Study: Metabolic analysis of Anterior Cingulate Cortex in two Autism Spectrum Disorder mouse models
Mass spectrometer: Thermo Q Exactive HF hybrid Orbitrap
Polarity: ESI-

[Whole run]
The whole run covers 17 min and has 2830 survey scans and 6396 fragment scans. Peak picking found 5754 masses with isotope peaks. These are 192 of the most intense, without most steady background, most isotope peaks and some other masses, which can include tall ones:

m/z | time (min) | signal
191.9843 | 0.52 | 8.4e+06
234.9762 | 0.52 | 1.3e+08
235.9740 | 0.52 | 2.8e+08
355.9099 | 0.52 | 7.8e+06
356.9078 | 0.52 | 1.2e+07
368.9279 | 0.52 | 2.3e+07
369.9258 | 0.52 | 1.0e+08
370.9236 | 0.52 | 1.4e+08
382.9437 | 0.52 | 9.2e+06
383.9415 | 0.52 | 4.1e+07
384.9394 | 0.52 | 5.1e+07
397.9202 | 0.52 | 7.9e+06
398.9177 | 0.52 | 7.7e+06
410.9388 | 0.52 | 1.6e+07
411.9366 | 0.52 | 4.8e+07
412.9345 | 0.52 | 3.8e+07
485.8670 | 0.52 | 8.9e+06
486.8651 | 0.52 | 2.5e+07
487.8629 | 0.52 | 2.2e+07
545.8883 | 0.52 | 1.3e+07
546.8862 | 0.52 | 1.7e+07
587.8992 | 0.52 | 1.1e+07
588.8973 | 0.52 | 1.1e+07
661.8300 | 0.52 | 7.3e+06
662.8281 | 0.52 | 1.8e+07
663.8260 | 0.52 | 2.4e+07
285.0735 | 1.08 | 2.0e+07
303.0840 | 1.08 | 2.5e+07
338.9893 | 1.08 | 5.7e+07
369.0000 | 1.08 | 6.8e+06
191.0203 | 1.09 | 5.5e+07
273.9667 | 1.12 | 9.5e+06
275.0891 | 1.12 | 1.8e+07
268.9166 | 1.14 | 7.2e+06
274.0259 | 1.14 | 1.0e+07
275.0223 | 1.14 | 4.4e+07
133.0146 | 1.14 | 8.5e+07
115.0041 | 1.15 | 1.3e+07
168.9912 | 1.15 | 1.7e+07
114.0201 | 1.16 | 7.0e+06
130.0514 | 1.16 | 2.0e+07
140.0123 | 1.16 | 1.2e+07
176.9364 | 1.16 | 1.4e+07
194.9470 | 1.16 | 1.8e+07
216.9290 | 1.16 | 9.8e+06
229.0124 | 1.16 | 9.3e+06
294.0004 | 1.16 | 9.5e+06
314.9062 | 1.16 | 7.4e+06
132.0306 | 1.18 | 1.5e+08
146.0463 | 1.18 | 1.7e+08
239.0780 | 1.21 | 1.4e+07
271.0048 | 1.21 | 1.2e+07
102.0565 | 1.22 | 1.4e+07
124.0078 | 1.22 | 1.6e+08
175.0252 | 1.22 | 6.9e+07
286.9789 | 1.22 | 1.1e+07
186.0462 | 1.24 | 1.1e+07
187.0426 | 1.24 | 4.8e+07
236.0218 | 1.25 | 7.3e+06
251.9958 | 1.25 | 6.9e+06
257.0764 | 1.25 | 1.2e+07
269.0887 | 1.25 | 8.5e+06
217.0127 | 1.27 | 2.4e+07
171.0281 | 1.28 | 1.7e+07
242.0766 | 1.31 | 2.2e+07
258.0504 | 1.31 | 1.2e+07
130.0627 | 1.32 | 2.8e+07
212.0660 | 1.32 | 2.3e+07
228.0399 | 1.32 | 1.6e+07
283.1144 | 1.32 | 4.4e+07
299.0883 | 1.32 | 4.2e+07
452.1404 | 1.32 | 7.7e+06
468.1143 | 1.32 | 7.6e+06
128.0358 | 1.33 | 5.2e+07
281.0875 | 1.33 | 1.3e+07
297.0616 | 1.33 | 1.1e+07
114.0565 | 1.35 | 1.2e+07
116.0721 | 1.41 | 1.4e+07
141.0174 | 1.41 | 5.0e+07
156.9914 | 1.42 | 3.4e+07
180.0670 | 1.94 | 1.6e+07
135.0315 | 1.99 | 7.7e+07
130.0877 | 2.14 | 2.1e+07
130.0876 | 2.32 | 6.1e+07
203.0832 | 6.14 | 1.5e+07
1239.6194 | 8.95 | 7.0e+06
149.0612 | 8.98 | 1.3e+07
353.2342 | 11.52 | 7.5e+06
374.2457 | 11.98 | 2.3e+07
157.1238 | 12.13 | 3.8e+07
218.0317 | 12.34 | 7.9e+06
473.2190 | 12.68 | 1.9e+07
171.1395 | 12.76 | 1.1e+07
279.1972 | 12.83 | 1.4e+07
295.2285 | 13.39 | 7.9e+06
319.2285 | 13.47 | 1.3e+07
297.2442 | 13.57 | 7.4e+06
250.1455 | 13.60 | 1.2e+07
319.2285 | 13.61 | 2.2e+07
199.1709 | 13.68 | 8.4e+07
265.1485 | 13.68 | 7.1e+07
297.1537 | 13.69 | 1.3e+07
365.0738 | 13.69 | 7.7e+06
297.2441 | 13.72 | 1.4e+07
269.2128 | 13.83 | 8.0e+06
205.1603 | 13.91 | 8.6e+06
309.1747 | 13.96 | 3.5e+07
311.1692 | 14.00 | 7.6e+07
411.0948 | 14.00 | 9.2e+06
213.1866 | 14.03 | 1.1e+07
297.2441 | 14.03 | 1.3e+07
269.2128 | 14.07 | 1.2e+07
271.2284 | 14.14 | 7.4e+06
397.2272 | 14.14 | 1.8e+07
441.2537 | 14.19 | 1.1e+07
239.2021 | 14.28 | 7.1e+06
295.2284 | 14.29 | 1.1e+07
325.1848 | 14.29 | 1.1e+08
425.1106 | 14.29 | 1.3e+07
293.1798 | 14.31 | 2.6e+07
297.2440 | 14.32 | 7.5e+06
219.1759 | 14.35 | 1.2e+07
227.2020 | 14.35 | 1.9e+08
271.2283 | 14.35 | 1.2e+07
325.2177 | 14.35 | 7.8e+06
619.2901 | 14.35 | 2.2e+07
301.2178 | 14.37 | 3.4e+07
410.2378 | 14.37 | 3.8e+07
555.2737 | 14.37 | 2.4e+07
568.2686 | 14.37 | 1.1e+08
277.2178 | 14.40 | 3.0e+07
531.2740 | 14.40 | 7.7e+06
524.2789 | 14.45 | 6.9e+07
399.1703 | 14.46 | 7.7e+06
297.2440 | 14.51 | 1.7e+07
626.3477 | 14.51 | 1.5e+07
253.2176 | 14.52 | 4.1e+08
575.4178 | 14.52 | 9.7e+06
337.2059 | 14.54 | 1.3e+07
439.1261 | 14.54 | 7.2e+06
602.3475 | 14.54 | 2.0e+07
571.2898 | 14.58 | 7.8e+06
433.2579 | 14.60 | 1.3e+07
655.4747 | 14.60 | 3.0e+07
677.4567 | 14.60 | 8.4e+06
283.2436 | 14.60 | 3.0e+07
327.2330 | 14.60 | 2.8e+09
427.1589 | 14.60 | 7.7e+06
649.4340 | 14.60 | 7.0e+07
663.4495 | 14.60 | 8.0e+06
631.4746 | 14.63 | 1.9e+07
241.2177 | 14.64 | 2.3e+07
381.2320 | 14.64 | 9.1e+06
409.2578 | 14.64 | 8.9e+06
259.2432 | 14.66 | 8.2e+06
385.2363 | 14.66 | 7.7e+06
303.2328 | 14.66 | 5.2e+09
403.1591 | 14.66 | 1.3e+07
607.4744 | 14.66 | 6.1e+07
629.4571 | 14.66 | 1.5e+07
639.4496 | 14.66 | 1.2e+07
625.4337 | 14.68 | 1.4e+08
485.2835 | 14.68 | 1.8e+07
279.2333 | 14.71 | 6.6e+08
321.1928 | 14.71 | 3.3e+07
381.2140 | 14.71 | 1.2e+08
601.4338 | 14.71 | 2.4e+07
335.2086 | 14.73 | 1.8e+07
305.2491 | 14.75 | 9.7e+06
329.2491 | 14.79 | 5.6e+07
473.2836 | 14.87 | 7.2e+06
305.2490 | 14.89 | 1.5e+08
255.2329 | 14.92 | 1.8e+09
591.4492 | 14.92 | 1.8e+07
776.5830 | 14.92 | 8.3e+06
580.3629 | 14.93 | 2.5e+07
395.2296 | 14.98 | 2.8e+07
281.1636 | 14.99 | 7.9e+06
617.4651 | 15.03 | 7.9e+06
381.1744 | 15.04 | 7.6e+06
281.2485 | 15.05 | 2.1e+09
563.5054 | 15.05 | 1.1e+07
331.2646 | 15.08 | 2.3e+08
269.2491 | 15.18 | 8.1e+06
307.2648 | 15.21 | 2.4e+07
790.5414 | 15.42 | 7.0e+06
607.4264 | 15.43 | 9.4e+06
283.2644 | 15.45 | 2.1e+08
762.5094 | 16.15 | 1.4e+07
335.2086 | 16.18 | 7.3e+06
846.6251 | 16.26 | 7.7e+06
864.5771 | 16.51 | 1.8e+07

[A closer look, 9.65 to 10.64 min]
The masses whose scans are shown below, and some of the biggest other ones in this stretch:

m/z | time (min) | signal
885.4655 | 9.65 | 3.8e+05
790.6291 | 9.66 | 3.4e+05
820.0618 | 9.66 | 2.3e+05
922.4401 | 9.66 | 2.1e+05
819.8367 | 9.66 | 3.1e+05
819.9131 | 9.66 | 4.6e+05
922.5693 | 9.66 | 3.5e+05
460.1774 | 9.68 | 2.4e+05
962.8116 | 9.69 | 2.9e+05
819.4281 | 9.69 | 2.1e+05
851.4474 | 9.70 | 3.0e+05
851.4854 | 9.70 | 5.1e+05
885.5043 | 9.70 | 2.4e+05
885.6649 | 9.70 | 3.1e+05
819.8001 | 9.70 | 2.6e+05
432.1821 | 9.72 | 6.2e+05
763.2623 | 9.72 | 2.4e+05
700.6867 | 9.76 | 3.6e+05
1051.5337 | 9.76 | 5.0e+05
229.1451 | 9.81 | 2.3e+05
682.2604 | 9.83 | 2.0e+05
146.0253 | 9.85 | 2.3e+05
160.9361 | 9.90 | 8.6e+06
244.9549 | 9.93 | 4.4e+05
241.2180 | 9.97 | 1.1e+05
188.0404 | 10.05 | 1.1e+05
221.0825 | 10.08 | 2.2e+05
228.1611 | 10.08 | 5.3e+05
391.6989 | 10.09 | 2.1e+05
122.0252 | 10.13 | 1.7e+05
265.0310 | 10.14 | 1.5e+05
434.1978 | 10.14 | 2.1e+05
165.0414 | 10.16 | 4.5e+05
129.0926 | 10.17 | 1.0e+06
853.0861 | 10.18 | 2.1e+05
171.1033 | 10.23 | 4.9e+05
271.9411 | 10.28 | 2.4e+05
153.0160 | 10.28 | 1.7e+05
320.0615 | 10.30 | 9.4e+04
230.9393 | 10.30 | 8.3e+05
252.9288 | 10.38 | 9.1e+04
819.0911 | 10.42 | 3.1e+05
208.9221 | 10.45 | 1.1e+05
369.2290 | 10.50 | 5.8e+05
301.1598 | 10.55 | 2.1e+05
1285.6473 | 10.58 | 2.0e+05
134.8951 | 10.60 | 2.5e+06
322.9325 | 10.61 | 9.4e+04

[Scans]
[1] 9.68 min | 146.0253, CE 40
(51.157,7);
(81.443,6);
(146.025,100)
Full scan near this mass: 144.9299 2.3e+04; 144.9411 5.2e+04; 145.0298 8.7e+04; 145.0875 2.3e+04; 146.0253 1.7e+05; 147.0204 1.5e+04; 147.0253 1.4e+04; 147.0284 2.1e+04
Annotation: Best ion formula, uncertain: C8H4NO2-. A better scan would help confirm this.

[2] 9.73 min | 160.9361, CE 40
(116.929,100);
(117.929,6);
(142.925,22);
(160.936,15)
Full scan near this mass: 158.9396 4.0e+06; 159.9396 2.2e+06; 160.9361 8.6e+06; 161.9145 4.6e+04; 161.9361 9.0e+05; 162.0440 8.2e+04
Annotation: Likely inorganic or metal-containing ion. Confidence 0.80.

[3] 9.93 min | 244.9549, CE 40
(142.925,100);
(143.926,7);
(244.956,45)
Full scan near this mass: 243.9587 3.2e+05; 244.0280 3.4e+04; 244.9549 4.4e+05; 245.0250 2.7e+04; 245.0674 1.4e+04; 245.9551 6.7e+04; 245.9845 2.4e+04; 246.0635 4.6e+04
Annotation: Likely inorganic or metal-containing ion. Confidence 0.65.

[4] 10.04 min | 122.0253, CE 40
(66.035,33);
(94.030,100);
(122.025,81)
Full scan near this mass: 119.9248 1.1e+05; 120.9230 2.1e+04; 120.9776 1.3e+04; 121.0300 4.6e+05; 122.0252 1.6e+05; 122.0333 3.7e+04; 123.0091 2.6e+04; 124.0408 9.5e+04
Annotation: C6H4NO2-; most likely C6H5NO2 as [M-H]-. No structure assigned. Confidence 0.99.
Peak formulas, by exact mass: m/z 122.025 C6H4NO2- (precursor) | m/z 94.030 C5H4NO- (CO lost) | m/z 66.035 C4H4N- (C2O2 lost)
Possible structures for C6H5NO2 [M-H]- (probability): 1H-pyrrole-2,5-dicarbaldehyde, O=Cc1ccc(C=O)[nH]1 (8%) | 1H-pyrrole-2,4-dicarbaldehyde, O=Cc1c[nH]c(C=O)c1 (5%) | none of these (87%)

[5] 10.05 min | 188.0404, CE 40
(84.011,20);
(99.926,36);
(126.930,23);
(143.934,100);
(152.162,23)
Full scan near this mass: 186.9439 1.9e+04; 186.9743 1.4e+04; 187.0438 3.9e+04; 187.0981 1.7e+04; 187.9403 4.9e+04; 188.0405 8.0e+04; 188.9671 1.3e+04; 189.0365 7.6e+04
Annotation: Likely inorganic or metal-containing ion. Confidence 0.65.

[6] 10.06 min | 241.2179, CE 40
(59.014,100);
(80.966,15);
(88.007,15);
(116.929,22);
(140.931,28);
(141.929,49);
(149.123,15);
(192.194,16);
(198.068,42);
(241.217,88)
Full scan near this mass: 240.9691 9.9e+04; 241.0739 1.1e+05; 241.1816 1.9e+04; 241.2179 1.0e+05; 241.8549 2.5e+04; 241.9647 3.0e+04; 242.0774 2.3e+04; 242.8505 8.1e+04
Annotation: C15H29O2-; most likely C15H30O2 as [M-H]-. No structure assigned. The spectrum may be mixed.

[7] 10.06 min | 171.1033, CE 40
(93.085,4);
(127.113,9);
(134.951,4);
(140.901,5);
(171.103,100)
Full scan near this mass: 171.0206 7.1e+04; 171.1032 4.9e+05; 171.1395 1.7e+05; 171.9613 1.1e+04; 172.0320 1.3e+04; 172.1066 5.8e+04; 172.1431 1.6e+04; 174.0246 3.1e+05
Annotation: Best ion formula, uncertain: C9H15O3-.

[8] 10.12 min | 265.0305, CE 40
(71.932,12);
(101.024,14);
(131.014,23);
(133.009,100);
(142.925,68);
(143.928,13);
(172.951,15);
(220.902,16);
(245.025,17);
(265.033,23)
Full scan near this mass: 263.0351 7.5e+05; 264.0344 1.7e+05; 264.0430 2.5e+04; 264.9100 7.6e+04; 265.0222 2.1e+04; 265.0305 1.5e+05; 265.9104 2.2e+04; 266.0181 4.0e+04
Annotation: Mass differences fit HF to 245.025. Formula: undetermined. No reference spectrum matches.

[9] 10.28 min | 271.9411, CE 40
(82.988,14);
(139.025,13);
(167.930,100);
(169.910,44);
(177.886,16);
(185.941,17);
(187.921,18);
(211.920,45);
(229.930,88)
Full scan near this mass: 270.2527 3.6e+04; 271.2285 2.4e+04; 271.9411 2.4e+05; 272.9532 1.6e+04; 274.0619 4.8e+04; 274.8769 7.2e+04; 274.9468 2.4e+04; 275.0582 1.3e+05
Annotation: Likely inorganic or metal-containing ion. Confidence 0.80.

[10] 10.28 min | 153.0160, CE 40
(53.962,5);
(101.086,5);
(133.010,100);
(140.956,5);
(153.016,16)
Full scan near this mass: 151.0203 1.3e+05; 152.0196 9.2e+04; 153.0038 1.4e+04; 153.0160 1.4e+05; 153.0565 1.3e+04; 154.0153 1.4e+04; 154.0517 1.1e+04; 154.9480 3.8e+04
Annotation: Best ion formula, uncertain: C8H3F2O-. Confidence 0.56.

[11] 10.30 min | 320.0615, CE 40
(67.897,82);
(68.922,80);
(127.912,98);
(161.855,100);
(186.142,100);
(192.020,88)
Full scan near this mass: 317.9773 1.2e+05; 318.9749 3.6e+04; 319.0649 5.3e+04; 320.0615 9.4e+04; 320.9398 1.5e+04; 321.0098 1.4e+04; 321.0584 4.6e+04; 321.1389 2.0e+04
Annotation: Likely inorganic or metal-containing ion. Confidence 0.65.

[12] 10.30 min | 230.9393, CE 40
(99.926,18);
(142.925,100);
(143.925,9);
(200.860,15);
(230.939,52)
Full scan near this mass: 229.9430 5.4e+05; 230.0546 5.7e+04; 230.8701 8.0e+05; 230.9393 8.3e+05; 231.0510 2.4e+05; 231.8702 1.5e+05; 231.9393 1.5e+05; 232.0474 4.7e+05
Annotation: Likely inorganic or metal-containing ion. Confidence 0.80. The spectrum may be mixed.

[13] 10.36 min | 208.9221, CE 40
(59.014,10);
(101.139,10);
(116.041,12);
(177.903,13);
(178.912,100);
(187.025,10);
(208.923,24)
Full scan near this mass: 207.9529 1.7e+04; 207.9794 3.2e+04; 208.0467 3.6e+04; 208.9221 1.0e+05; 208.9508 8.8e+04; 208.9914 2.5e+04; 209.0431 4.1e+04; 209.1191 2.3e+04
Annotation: Mass differences fit CH2O to 178.912. Formula: undetermined. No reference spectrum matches. The spectrum may be mixed.

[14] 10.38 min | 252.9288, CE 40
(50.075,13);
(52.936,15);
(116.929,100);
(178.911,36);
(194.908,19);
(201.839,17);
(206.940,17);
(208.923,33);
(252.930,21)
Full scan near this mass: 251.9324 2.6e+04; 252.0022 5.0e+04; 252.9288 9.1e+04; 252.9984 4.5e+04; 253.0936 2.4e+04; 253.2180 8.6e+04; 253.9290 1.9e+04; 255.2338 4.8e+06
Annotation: Likely inorganic or metal-containing ion. Confidence 0.80. The spectrum may be mixed.

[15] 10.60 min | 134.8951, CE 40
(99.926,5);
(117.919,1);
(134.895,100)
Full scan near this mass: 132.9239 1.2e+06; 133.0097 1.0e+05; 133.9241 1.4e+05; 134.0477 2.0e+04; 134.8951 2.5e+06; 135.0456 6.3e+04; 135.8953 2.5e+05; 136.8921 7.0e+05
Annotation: Likely inorganic or metal-containing ion. A better scan would help confirm this. Confidence 0.77.

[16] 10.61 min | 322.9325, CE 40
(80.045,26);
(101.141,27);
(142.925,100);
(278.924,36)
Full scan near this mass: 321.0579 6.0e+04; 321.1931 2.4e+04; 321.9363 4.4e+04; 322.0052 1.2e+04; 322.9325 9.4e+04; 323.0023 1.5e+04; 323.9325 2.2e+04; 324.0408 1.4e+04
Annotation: Likely inorganic or metal-containing ion. Confidence 0.65.

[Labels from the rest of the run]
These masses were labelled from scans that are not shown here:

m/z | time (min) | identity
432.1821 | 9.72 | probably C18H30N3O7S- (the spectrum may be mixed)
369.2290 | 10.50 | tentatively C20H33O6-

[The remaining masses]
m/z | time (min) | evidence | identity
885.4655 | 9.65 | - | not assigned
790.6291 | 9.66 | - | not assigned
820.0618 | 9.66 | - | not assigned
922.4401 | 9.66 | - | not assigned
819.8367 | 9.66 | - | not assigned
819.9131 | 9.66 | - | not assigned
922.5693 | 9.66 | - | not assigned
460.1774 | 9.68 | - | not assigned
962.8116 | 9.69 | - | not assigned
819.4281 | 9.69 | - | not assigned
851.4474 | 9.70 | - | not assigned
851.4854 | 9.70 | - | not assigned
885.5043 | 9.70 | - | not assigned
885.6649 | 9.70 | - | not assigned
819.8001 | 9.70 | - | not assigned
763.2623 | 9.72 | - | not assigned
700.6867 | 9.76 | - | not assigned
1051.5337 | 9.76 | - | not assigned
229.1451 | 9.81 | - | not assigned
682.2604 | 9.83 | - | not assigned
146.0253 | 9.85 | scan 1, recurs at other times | tentatively C8H4NO2- (perhaps background, or a peak's tail)
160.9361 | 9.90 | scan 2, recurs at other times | probably an inorganic or metal-containing ion (perhaps background, or a peak's tail)
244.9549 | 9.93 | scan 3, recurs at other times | probably an inorganic or metal-containing ion (perhaps background, or a peak's tail)
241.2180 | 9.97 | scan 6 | probably C15H30O2 [M-H]- (the spectrum may be mixed)
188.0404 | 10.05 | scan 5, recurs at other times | probably an inorganic or metal-containing ion (perhaps background, or a peak's tail)
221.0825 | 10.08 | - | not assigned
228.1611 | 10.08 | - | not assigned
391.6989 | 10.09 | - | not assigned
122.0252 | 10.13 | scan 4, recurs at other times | probably C6H5NO2 [M-H]- (perhaps background, or a peak's tail)
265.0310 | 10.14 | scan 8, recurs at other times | not assigned (perhaps background, or a peak's tail)
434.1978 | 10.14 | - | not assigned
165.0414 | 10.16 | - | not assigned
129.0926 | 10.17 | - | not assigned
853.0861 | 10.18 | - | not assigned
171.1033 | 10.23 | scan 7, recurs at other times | tentatively C9H15O3- (perhaps background, or a peak's tail)
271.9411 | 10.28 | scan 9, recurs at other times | probably an inorganic or metal-containing ion (perhaps background, or a peak's tail)
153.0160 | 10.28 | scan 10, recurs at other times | tentatively C8H3F2O- (perhaps background, or a peak's tail)
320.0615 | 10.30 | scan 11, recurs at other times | probably an inorganic or metal-containing ion (perhaps background, or a peak's tail)
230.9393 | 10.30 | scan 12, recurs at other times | probably an inorganic or metal-containing ion (perhaps background, or a peak's tail)
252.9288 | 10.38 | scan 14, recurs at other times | probably an inorganic or metal-containing ion (perhaps background, or a peak's tail)
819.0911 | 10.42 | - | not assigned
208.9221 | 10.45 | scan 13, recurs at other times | not assigned (perhaps background, or a peak's tail)
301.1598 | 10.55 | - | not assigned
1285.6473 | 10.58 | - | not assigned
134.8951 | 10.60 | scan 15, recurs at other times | probably an inorganic or metal-containing ion (perhaps background, or a peak's tail)
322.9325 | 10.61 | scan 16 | probably an inorganic or metal-containing ion